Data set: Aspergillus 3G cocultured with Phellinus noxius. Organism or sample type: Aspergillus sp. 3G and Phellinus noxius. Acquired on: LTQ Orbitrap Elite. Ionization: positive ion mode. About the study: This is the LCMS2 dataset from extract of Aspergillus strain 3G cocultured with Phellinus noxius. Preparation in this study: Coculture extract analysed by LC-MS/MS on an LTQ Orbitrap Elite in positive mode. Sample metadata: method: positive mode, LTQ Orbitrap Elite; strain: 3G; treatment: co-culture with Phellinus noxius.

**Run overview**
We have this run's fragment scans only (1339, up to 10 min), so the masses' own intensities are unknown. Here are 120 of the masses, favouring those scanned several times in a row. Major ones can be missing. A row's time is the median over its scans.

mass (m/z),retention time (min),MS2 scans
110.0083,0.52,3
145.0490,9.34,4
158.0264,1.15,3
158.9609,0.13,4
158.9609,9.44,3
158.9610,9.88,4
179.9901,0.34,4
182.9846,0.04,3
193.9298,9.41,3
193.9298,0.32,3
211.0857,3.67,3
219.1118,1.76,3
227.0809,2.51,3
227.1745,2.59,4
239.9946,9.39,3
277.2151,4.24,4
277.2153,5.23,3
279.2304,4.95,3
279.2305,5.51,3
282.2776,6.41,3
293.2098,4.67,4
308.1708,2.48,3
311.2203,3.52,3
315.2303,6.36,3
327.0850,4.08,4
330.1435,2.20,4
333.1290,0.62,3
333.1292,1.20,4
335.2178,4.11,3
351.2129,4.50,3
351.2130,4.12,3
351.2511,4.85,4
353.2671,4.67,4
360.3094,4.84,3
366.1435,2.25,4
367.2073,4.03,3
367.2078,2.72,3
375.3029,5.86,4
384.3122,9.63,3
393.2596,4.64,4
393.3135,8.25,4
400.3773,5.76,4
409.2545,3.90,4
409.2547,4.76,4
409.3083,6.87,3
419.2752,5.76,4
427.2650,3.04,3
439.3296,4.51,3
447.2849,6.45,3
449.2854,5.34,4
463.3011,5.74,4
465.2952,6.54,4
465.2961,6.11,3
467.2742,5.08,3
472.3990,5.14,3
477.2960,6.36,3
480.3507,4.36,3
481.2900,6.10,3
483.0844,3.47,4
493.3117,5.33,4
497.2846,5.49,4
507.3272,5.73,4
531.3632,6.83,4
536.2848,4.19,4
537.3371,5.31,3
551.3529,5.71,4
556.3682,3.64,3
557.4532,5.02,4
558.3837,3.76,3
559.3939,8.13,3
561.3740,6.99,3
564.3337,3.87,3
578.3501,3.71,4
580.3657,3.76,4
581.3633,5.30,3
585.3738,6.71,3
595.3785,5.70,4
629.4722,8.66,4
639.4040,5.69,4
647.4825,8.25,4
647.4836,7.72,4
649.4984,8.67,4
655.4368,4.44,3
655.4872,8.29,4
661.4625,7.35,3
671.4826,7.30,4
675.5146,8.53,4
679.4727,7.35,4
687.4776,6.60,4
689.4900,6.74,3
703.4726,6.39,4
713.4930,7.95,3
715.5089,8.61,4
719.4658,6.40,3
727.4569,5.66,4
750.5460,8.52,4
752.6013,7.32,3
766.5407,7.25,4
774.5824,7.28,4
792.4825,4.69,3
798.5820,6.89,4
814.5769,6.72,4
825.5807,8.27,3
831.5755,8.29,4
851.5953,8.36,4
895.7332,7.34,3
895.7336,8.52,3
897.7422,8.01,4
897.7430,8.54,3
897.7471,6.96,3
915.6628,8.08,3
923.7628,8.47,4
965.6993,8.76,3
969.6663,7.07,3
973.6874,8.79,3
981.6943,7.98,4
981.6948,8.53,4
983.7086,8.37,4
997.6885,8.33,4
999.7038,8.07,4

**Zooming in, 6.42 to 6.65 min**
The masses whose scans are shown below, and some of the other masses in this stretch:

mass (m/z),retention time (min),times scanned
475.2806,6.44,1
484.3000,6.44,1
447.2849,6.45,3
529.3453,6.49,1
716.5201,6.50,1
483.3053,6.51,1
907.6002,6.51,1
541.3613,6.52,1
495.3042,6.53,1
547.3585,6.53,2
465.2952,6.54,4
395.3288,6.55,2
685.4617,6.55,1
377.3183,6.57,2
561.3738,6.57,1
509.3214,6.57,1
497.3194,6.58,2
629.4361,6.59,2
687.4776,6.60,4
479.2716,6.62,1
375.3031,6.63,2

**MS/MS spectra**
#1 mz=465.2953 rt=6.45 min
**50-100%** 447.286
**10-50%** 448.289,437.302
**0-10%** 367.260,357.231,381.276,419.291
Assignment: Mass differences fit H2O to 447.286, CO to 437.302. Ranked ion formulas (unconfirmed): C23H46O7P+ 0.56; C28H42NaO4+ 0.23. If right, neutral C23H45O7P, [M+H]+. If C23H46O7P+: fragments: 447.286 C23H44O6P+, 437.302 C22H46O6P+, 367.260 C18H40O5P+. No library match.

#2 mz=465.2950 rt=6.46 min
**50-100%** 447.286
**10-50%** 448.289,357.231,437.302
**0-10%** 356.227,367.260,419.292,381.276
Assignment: Mass differences fit H2O to 447.286, CO to 437.302. Formula: undetermined. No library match.

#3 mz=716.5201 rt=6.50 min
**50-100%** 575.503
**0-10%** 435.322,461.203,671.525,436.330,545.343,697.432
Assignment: PE 34:2, C39H74NO8P, [M+H]+; phosphatidylethanolamine by its class-specific fragments.
Fragment ions:
- 435.322: C23H48O5P+
- 575.503: C37H67O4+

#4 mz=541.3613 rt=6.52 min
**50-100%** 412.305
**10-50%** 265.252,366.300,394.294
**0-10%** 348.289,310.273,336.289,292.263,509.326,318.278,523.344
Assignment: Tentative composition C32H49N2O5+.
Fragment ions:
- 265.252: C18H33O+
- 292.263: C19H34NO+
- 310.273: C19H36NO2+
- 318.278: C21H36NO+
- 336.289: C21H38NO2+
- 348.289: C22H38NO2+
- 366.300: C22H40NO3+
- 394.294: C23H40NO4+
- 412.305: C23H42NO5+

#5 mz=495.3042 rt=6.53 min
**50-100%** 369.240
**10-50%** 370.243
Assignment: Tentative composition C29H44NaO5+.
Fragment ions:
- 369.240: C22H34NaO3+

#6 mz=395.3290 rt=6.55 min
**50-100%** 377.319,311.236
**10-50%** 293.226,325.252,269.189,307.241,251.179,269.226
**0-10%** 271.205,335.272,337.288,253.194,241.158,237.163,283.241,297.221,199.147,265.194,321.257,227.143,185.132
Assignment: Composition C28H43O+; not identified further. Likely class: Steroids and steroid derivatives.
Fragment ions:
- 237.163: C18H21+
- 241.158: C17H21O+
- 251.179: C19H23+
- 253.194: C19H25+
- 269.189: C19H25O+
- 269.226: C20H29+
- 271.205: C19H27O+
- 283.241: C21H31+
- 293.226: C22H29+
- 297.221: C21H29O+ (C7H14 lost)
- 307.241: C23H31+ (C5H12O lost)
- 311.236: C22H31O+ (C6H12 lost)
- 325.252: C23H33O+ (C5H10 lost)
- 335.272: C25H35+ (C3H8O lost)
- 337.288: C25H37+ (C3H6O lost)
- 377.319: C28H41+ (H2O lost)

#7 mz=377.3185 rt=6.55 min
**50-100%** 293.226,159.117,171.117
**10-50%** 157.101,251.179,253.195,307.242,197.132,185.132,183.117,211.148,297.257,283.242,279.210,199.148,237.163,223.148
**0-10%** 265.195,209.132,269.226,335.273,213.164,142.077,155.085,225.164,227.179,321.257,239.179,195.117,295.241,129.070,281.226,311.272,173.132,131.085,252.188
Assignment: Composition C28H41+; not identified further. Likely class: Steroids and steroid derivatives.
Fragment ions:
- 129.070: C10H9+
- 155.085: C12H11+
- 157.101: C12H13+
- 159.117: C12H15+
- 171.117: C13H15+
- 183.117: C14H15+
- 185.132: C14H17+
- 195.117: C15H15+
- 197.132: C15H17+
- 199.148: C15H19+
- 209.132: C16H17+
- 211.148: C16H19+
- 213.164: C16H21+
- 223.148: C17H19+
- 225.164: C17H21+
- 227.179: C17H23+
- 237.163: C18H21+
- 239.179: C18H23+
- 251.179: C19H23+
- 253.195: C19H25+
- 265.195: C20H25+
- 269.226: C20H29+
- 279.210: C21H27+ (C7H14 lost)
- 281.226: C21H29+ (C7H12 lost)
- 283.242: C21H31+ (C7H10 lost)
- 293.226: C22H29+ (C6H12 lost)
- 295.241: C22H31+ (C6H10 lost)
- 297.257: C22H33+ (C6H8 lost)
- 307.242: C23H31+ (C5H10 lost)
- 321.257: C24H33+ (C4H8 lost)
- 335.273: C25H35+ (C3H6 lost)

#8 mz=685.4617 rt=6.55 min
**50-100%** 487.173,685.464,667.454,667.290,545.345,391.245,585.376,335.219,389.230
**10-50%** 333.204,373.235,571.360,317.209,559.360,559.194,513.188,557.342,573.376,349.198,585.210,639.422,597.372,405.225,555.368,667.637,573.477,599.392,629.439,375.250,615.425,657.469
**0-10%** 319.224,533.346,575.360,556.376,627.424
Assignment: Mass differences fit H2O to 667.454, CO to 657.469, C2H6O to 639.422. Formula: undetermined. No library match.

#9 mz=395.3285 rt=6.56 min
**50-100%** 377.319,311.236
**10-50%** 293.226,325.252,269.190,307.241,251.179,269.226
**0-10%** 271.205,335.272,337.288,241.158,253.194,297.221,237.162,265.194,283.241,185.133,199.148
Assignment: Composition C28H43O+; not identified further.
Fragment ions:
- 237.162: C18H21+
- 241.158: C17H21O+
- 251.179: C19H23+
- 253.194: C19H25+
- 269.190: C19H25O+
- 269.226: C20H29+
- 271.205: C19H27O+
- 293.226: C22H29+
- 297.221: C21H29O+ (C7H14 lost)
- 307.241: C23H31+ (C5H12O lost)
- 311.236: C22H31O+ (C6H12 lost)
- 325.252: C23H33O+ (C5H10 lost)
- 335.272: C25H35+ (C3H8O lost)
- 337.288: C25H37+ (C3H6O lost)
- 377.319: C28H41+ (H2O lost)

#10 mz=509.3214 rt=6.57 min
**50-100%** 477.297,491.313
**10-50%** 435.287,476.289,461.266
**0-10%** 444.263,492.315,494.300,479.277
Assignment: Tentative composition C30H46NaO5+.
Fragment ions:
- 435.287: C27H40NaO3+ (C3H6O2 lost)
- 477.297: C29H42NaO4+ (CH4O lost)
- 491.313: C30H44NaO4+ (H2O lost)

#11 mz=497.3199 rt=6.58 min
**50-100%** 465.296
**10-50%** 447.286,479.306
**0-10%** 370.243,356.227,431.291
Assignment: Tentative composition C26H45N2O7+.
Fragment ions:
- 447.286: C25H39N2O5+
- 465.296: C25H41N2O6+ (CH4O lost)

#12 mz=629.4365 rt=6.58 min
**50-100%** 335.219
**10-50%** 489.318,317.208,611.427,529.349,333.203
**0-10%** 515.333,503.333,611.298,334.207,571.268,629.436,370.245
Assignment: Ion C36H62NaO7+, likely [M+Na]+ of C36H62O7; structure open.
Fragment ions:
- 317.208: C18H30NaO3+
- 333.203: C18H30NaO4+
- 335.219: C18H32NaO4+
- 489.318: C27H46NaO6+
- 503.333: C28H48NaO6+
- 515.333: C29H48NaO6+
- 529.349: C30H50NaO6+
- 611.427: C36H60NaO6+ (H2O lost)
- 629.436: C36H62NaO7+ precursor

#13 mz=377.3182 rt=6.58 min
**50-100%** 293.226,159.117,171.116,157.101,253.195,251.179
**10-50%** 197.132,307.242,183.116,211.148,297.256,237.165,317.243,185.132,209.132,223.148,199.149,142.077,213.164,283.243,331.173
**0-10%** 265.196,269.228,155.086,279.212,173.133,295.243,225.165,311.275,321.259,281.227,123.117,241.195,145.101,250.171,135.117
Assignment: Composition C28H41+; not identified further. Likely class: Steroids and steroid derivatives.
Fragment ions:
- 123.117: C9H15+
- 135.117: C10H15+
- 142.077: C11H10+•
- 145.101: C11H13+
- 157.101: C12H13+
- 159.117: C12H15+
- 171.116: C13H15+
- 173.133: C13H17+
- 183.116: C14H15+
- 185.132: C14H17+
- 197.132: C15H17+
- 199.149: C15H19+
- 209.132: C16H17+
- 211.148: C16H19+
- 213.164: C16H21+
- 223.148: C17H19+
- 241.195: C18H25+
- 251.179: C19H23+
- 253.195: C19H25+
- 281.227: C21H29+ (C7H12 lost)
- 293.226: C22H29+ (C6H12 lost)
- 297.256: C22H33+ (C6H8 lost)
- 307.242: C23H31+ (C5H10 lost)

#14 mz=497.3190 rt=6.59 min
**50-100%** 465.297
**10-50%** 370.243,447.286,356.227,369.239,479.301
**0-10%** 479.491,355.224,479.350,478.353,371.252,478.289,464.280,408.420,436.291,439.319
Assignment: Tentative composition C26H45N2O7+.

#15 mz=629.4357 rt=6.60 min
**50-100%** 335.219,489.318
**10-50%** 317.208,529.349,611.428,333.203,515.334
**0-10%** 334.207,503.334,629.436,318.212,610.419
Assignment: Ion C36H62NaO7+, likely [M+Na]+ of C36H62O7; structure open.
Fragment ions:
- 317.208: C18H30NaO3+
- 333.203: C18H30NaO4+
- 335.219: C18H32NaO4+
- 489.318: C27H46NaO6+
- 503.334: C28H48NaO6+
- 515.334: C29H48NaO6+
- 529.349: C30H50NaO6+
- 611.428: C36H60NaO6+ (H2O lost)
- 629.436: C36H62NaO7+ precursor

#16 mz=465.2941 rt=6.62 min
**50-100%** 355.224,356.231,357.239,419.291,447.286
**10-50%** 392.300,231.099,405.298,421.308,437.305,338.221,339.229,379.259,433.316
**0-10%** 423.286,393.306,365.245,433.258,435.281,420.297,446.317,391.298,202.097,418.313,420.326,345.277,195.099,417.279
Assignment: Mass differences fit CH2O2 to 419.291. Ranked ion formulas (unconfirmed): C23H46O7P+ 0.58. If right, neutral C23H45O7P, [M+H]+. If C23H46O7P+: peaks explained: 447.286 C23H44O6P+, 423.286 C21H44O6P+, 421.308 C22H46O5P+, 419.291 C22H44O5P+, 365.245 C18H38O5P+, 357.239 C16H38O6P+, 355.224 C16H36O6P+, 339.229 C16H36O5P+, 231.099 C7H20O6P+. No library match.

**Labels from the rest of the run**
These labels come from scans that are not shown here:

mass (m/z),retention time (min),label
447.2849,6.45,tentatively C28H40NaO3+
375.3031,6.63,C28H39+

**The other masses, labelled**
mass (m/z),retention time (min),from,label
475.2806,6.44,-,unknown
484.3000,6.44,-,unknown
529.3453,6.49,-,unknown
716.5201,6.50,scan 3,"PE 34:2, C39H74NO8P [M+H]+"
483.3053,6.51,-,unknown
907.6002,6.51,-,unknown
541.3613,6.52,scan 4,tentatively C32H49N2O5+
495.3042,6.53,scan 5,tentatively C29H44NaO5+
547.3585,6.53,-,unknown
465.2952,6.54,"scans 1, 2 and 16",unknown
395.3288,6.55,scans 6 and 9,C28H43O+
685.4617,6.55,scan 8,unknown
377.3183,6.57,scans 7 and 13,C28H41+
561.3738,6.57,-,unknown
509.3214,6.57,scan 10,tentatively C30H46NaO5+
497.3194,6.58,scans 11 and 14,tentatively C26H45N2O7+
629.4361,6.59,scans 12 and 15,probably C36H62O7 [M+Na]+
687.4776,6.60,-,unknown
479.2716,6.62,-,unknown